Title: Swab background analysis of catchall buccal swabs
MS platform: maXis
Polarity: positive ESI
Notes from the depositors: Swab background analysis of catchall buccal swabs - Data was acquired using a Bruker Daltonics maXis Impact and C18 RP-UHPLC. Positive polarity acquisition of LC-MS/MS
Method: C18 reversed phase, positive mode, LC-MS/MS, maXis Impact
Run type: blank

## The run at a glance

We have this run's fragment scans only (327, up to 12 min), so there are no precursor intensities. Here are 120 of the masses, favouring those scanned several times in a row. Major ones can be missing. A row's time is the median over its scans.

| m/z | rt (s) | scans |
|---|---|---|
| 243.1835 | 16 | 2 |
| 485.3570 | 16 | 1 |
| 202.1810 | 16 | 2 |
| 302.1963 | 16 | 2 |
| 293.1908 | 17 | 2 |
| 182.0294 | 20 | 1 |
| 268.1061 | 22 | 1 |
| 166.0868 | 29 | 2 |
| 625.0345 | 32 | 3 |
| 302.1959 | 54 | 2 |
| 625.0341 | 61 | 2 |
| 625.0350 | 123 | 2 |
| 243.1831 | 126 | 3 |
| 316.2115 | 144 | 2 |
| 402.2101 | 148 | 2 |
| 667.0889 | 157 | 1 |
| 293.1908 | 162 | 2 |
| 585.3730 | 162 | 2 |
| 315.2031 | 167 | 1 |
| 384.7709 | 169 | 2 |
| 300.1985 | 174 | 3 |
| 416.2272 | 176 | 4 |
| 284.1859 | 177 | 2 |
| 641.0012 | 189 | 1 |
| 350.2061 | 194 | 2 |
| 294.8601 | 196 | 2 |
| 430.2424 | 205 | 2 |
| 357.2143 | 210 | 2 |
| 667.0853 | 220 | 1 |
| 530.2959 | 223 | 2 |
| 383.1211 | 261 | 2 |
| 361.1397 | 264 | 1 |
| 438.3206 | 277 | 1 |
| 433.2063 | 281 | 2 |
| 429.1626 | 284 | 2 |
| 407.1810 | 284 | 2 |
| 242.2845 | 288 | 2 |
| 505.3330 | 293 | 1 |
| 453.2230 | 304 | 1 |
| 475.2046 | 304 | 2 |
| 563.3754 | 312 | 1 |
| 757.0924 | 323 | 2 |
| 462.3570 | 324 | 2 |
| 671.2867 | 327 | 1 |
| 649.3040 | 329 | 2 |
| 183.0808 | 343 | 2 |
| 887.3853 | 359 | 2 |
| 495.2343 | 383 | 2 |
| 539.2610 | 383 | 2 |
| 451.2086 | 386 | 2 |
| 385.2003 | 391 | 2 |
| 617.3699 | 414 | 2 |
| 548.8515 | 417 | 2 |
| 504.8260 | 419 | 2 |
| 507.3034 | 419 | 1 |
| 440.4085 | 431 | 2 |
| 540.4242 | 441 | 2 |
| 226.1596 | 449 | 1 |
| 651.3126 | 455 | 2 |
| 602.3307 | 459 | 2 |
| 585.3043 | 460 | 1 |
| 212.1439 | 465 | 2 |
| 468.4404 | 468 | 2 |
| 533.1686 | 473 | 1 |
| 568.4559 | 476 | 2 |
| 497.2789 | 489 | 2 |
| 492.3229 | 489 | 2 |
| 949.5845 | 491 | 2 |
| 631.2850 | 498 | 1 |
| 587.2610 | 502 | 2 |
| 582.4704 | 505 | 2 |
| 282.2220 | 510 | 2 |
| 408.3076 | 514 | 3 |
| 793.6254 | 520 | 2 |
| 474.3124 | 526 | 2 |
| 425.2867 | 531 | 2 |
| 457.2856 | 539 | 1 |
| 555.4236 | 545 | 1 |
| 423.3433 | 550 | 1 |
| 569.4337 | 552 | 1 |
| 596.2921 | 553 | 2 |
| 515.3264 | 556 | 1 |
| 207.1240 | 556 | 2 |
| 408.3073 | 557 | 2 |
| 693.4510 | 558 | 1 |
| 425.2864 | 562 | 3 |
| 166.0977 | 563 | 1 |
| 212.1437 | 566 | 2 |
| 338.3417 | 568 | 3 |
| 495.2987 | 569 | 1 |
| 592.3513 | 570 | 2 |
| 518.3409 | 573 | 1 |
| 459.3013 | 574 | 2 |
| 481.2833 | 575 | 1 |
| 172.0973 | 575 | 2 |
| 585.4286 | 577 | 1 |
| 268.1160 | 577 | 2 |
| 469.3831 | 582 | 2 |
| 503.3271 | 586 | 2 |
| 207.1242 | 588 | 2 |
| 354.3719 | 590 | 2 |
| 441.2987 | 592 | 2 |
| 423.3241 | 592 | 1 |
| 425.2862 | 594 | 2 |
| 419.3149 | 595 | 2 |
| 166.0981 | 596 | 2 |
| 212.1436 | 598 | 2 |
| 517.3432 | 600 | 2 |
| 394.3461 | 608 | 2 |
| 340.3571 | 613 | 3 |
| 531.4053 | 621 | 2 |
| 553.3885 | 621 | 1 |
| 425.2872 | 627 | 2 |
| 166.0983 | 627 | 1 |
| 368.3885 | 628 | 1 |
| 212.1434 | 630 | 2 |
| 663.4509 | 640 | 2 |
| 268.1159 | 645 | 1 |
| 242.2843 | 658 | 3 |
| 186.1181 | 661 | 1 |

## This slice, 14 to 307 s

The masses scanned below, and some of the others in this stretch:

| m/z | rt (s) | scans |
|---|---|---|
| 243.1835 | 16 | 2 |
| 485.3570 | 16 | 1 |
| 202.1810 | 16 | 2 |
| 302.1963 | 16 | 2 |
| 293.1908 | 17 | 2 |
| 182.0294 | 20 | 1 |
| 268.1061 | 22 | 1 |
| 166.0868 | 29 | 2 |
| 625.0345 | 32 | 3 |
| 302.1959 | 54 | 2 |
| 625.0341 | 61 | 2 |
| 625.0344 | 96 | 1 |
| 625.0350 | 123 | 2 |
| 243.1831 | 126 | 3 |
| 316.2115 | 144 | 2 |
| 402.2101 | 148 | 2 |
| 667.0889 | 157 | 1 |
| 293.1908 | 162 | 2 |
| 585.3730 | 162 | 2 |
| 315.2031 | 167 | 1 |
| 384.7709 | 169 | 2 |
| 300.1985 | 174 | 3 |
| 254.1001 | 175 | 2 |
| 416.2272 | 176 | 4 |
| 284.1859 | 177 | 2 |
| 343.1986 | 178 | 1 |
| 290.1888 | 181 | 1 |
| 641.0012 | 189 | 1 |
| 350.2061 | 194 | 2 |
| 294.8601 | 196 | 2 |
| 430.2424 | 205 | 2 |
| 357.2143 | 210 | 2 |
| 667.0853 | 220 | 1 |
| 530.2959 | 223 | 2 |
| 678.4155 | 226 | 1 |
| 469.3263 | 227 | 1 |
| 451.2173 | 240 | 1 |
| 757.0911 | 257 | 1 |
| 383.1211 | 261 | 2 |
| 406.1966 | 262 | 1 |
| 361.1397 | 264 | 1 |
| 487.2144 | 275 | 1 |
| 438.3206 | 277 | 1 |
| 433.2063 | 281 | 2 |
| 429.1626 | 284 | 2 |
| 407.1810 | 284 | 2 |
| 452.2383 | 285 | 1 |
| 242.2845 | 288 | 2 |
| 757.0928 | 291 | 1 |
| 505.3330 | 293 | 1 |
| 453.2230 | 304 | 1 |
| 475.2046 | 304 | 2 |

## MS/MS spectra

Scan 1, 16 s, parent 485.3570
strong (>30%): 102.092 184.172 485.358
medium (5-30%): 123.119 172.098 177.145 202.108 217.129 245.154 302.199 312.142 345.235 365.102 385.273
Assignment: By mass alone: 123.119 C9H15+. Formula candidates: C26H49N2O6+, score 0.14.

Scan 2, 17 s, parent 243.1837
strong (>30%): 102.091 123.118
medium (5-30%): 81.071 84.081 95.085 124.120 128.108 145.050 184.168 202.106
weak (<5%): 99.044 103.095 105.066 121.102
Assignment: By mass alone: 123.118 C9H15+, 84.081 C5H10N+, 81.071 C6H9+.

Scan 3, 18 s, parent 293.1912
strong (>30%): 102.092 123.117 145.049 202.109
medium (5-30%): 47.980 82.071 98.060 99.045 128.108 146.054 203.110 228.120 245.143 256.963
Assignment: Unknown.

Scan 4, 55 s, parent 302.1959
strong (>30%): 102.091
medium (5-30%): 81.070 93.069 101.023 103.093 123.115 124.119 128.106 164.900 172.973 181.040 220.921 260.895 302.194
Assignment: C15H28NO5+; most likely C15H27NO5 as [M+H]+. No structure assigned. Confidence 0.72.
Peak formulas, by exact mass: m/z 81.070 C6H9+; m/z 93.069 C7H9+; m/z 101.023 C4H5O3+; m/z 102.091 C5H12NO+; m/z 128.106 C7H14NO+; m/z 302.194 C15H28NO5+ precursor
Chance of each structure for C15H27NO5 [M+H]+: CCON1C(C)(C)CC(OC(=O)CCC(=O)O)CC1(C)C: 0.14; CC1(C)CC(OC(=O)CCC(=O)O)CC(C)(C)N1CCO: 0.08; none of these: 0.78

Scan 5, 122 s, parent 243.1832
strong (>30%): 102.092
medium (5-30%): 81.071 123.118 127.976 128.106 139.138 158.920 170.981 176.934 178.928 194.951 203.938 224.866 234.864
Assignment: By mass alone: 123.118 C9H15+, 81.071 C6H9+.

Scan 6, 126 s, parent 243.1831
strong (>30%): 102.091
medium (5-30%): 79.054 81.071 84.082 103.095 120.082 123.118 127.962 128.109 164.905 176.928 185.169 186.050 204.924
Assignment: By mass alone: 128.109 C7H14NO+, 123.118 C9H15+, 84.082 C5H10N+, 81.071 C6H9+.

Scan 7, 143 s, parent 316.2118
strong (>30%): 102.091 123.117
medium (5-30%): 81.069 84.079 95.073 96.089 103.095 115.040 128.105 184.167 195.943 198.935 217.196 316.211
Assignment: C16H30NO5+; most likely C16H29NO5 as [M+H]+. No structure assigned. This scan alone may not settle the call. Confidence 0.83.
Peak formulas, by exact mass: m/z 81.069 C6H9+; m/z 102.091 C5H12NO+; m/z 115.040 C5H7O3+; m/z 123.117 C9H15+; m/z 128.105 C7H14NO+; m/z 316.211 C16H30NO5+ precursor
Chance of each structure for C16H29NO5 [M+H]+: COC(=O)CCC(=O)OCCN1C(C)(C)CC(O)CC1(C)C: 0.09; CC1(C)CC(OC(=O)CCCC(=O)O)CC(C)(C)N1CCO (in silico): 0.03; none of these: 0.88

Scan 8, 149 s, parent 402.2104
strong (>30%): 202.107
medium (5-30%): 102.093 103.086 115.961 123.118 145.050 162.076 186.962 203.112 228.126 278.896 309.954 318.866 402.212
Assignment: By mass alone: 123.118 C9H15+, 103.086 C4H11N2O+.

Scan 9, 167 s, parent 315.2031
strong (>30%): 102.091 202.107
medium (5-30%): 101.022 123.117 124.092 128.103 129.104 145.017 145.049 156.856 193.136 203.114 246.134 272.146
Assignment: By mass alone: 129.104 C6H13N2O+. Formula candidates: C14H27N4O4+, score 0.16.

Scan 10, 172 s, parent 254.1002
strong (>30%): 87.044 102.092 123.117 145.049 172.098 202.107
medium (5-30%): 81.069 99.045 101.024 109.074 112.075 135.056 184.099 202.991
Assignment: By mass alone: 87.044 C4H7O2+. Formula candidates: C12H16NO5+, score 0.35.

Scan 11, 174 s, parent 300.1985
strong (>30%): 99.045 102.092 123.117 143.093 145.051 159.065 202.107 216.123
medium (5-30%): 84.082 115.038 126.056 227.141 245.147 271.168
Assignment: By mass alone: 84.082 C5H10N+.

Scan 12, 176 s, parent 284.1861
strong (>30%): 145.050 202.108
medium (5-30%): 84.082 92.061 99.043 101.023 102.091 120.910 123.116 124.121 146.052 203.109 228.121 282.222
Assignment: By mass alone: 84.082 C5H10N+.

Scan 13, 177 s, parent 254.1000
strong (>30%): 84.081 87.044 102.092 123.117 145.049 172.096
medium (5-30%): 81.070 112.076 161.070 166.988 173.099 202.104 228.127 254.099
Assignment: By mass alone: 87.044 C4H7O2+, 84.081 C5H10N+. Formula candidates: C12H16NO5+, score 0.14.

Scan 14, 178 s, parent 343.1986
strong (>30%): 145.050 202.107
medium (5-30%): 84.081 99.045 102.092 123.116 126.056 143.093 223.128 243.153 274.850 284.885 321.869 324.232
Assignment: By mass alone: 84.081 C5H10N+.

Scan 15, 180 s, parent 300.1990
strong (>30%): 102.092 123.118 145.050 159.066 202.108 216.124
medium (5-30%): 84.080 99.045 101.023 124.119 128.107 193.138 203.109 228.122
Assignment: Reads as magnesium adduct ion (MgC12H31NO4Na+). Confidence 0.56.

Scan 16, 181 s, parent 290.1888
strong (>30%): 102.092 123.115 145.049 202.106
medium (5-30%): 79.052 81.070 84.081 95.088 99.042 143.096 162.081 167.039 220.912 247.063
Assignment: By mass alone: 84.081 C5H10N+.

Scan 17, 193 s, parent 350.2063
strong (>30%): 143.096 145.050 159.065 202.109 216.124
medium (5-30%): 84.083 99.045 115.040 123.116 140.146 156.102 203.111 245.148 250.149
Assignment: By mass alone: 84.083 C5H10N+. Formula candidates: C18H28N3O4+, score 0.24.

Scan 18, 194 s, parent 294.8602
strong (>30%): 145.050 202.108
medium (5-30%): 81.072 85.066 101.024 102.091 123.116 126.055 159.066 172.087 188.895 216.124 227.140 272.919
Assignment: By mass alone: 85.066 C5H9O+.

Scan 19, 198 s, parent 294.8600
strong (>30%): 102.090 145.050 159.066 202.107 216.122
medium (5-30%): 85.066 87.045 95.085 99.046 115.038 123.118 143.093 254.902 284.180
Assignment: By mass alone: 87.045 C4H7O2+, 85.066 C5H9O+.

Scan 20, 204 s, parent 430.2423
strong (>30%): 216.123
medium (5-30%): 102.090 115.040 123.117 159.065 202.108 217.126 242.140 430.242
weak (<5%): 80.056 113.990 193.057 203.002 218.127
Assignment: [M+H]+ of C21H35NO8, probably COC(=O)CCC(=O)OCCN1C(C)(C)CC(OC(=O)CCC(=O)OC)CC1(C)C. Confidence 0.74.
Peak formulas, by exact mass: m/z 102.090 C5H12NO+; m/z 115.040 C5H7O3+ (piece *C(=O)CCC(=O)OC); m/z 123.117 C9H15+; m/z 159.065 C7H11O4+ (piece *CCOC(=O)CCC(=O)OC); m/z 202.108 C9H16NO4+; m/z 216.123 C10H18NO4+; m/z 242.140 C12H20NO4+; m/z 430.242 C21H36NO8+ precursor
Chance of each structure for C21H35NO8 [M+H]+: COC(=O)CCC(=O)OCCN1C(C)(C)CC(OC(=O)CCC(=O)OC)CC1(C)C: 0.74; none of these: 0.26

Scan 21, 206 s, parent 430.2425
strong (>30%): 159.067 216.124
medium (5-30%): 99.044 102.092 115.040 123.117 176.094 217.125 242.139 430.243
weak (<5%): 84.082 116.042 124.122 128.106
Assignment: [M+H]+ of C21H35NO8, probably COC(=O)CCC(=O)OCCN1C(C)(C)CC(OC(=O)CCC(=O)OC)CC1(C)C. Confidence 0.76.
Peak formulas, by exact mass: m/z 84.082 C5H10N+ tetrahydropyridinium (piperidine type); m/z 99.044 C5H7O2+; m/z 102.092 C5H12NO+; m/z 115.040 C5H7O3+ (piece *C(=O)CCC(=O)OC); m/z 123.117 C9H15+; m/z 128.106 C7H14NO+; m/z 159.067 C7H11O4+ (piece *CCOC(=O)CCC(=O)OC); m/z 216.124 C10H18NO4+; m/z 242.139 C12H20NO4+; m/z 430.243 C21H36NO8+ precursor
Chance of each structure for C21H35NO8 [M+H]+: COC(=O)CCC(=O)OCCN1C(C)(C)CC(OC(=O)CCC(=O)OC)CC1(C)C: 0.76; none of these: 0.24

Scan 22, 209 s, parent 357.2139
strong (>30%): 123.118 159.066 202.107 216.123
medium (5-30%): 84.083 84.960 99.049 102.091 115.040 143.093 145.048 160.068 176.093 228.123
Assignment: Reads as magnesium adduct ion (MgC17H34N2O2Cl+). Confidence 0.51.

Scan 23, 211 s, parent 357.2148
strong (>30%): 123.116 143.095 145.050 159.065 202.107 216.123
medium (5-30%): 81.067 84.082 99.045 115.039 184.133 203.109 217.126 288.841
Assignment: Reads as magnesium adduct ion (MgC17H34N2O2Cl+). Confidence 0.51.

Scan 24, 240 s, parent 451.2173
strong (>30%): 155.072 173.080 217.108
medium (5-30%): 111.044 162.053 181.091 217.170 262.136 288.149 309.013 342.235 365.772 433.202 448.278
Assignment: Tentative composition C20H35O11+. Confidence 0.79.
Peak formulas, by exact mass: m/z 111.044 C6H7O2+; m/z 155.072 C8H11O3+; m/z 173.080 C8H13O4+; m/z 217.108 C10H17O5+; m/z 433.202 C20H33O10+ (loss of H2O)

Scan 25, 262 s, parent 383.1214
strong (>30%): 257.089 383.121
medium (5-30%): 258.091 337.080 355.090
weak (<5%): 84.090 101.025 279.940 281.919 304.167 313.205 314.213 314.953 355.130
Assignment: Tentative composition C18H20N2NaO6+. This ion alone may not settle the call. Confidence 0.66.
Peak formulas, by exact mass: m/z 337.080 C16H14N2NaO5+ (loss of C2H6O); m/z 355.090 C16H16N2NaO6+ (loss of C2H4); m/z 355.130 C17H20N2NaO5+ (loss of CO); m/z 383.121 C18H20N2NaO6+ precursor

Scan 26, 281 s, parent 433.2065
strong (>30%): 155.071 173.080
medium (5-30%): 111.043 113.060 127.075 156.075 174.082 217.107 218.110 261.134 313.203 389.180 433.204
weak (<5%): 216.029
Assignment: Tentatively 1,4,7,14,17,20-hexaoxacyclohexacosane-8,13,21,26-tetrone, O=C1CCCCC(=O)OCCOCCOC(=O)CCCCC(=O)OCCOCCO1 or a related isomer (C20H32O10, [M+H]+). Confidence 0.52. Class: Carboxylic acids and derivatives.
Peak formulas, by exact mass: m/z 111.043 C6H7O2+; m/z 113.060 C6H9O2+; m/z 127.075 C7H11O2+; m/z 155.071 C8H11O3+; m/z 173.080 C8H13O4+; m/z 217.107 C10H17O5+; m/z 261.134 C12H21O6+; m/z 313.203 C17H29O5+; m/z 389.180 C18H29O9+ (loss of C2H4O); m/z 433.204 C20H33O10+ precursor
Chance of each structure for C20H32O10 [M+H]+: 1,4,7,14,17,20-hexaoxacyclohexacosane-8,13,21,26-tetrone, O=C1CCCCC(=O)OCCOCCOC(=O)CCCCC(=O)OCCOCCO1: 0.37; none of these: 0.63

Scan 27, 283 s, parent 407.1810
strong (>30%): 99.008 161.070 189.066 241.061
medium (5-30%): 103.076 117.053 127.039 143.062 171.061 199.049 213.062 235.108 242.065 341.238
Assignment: By mass alone: 117.053 C5H9O3+. Formula candidates: C20H27N2O7+, score 0.31.

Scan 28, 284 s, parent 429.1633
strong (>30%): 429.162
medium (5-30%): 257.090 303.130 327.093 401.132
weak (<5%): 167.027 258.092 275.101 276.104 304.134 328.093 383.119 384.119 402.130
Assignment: Precursor loses C2H4 to 401.132, C2H6O to 383.119.

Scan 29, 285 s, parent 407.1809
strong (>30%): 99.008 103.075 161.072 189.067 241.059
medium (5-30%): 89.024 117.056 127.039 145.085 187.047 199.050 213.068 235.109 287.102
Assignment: Formula candidates: C20H27N2O7+, score 0.19.

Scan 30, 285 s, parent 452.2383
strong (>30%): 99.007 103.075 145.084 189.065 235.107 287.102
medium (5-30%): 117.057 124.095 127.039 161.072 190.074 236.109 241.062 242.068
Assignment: Formula candidates: C22H34N3O7+, score 0.10.

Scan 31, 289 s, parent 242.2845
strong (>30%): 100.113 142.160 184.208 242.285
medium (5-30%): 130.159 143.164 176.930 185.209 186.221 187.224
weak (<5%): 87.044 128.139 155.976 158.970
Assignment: [M]+ of C16H36N; best candidate, uncertain: Tetrabutylammonium, CCCC[N+](CCCC)(CCCC)CCCC. Confidence 0.53.
Peak formulas, by exact mass: m/z 100.113 C6H14N+; m/z 130.159 C8H20N+; m/z 142.160 C9H20N+; m/z 184.208 C12H26N+ (loss of C4H10); m/z 186.221 C12H28N+ (loss of C4H8); m/z 242.285 C16H36N+ precursor
Chance of each structure for C16H36N [M]+: Tetrabutylammonium, CCCC[N+](CCCC)(CCCC)CCCC: 0.53; none of these: 0.47

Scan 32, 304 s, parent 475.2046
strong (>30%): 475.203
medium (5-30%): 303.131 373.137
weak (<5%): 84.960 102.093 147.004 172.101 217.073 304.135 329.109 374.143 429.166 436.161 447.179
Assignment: Precursor loses C2H6O to 429.166. By mass alone: 102.093 C5H12NO+. Formula candidates: C22H32N2NaO8+, score 0.10.

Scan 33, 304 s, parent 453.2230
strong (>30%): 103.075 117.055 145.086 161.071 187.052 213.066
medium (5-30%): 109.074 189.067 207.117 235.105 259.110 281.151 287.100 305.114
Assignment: Formula candidates: C22H33N2O8+, score 0.08.

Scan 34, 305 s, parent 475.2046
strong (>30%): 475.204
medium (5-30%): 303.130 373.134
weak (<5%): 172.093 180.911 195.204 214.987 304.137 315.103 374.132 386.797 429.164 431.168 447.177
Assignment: Precursor loses C2H4 to 447.177, C2H6O to 429.164.

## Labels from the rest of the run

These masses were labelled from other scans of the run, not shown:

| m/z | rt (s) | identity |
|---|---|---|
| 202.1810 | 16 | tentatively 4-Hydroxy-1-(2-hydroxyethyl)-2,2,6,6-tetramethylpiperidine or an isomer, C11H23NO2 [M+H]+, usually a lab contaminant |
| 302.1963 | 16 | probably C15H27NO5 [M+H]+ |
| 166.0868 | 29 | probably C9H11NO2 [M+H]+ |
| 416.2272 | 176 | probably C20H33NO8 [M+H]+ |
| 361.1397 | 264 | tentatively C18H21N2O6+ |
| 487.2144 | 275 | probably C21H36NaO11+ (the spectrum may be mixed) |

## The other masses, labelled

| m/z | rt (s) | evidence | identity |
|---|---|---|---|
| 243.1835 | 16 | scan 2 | no label |
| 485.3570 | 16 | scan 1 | no label |
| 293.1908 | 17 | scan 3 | no label |
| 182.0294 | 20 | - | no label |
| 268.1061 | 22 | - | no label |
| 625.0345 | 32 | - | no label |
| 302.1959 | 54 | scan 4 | probably C15H27NO5 [M+H]+ |
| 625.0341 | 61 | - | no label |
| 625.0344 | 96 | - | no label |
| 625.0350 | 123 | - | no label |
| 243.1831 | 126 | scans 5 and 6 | no label |
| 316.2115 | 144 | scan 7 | probably C16H29NO5 [M+H]+ |
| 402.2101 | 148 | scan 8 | no label |
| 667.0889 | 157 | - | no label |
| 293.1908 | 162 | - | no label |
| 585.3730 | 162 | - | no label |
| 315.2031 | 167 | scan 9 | no label |
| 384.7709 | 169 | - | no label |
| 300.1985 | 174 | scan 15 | probably a magnesium adduct ion |
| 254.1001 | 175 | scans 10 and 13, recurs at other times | no label (perhaps background, or a peak's tail) |
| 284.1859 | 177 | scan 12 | no label |
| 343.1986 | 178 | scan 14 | no label |
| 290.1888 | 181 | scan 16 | no label |
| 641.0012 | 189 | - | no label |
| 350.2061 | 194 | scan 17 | no label |
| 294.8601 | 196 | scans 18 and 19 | no label |
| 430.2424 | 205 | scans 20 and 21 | likely COC(=O)CCC(=O)OCCN1C(C)(C)CC(OC(=O)CCC(=O)OC)CC1(C)C, C21H35NO8 [M+H]+, usually a lab contaminant |
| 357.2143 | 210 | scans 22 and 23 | probably a magnesium adduct ion |
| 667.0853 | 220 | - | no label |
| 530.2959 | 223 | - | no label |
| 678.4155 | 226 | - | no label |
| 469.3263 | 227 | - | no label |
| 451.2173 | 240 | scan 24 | tentatively C20H35O11+ |
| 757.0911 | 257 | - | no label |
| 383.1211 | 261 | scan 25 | tentatively C18H20N2NaO6+ |
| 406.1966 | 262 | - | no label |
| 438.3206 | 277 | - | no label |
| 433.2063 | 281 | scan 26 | tentatively 1,4,7,14,17,20-hexaoxacyclohexacosane-8,13,21,26-tetrone or an isomer, C20H32O10 [M+H]+, usually a lab contaminant |
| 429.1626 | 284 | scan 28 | no label |
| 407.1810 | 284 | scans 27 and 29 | no label |
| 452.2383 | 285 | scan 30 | no label |
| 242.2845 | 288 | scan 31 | tentatively Tetrabutylammonium, C16H36N [M]+, usually a lab contaminant |
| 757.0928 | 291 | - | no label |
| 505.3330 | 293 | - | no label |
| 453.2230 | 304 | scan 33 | no label |
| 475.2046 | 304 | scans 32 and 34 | no label |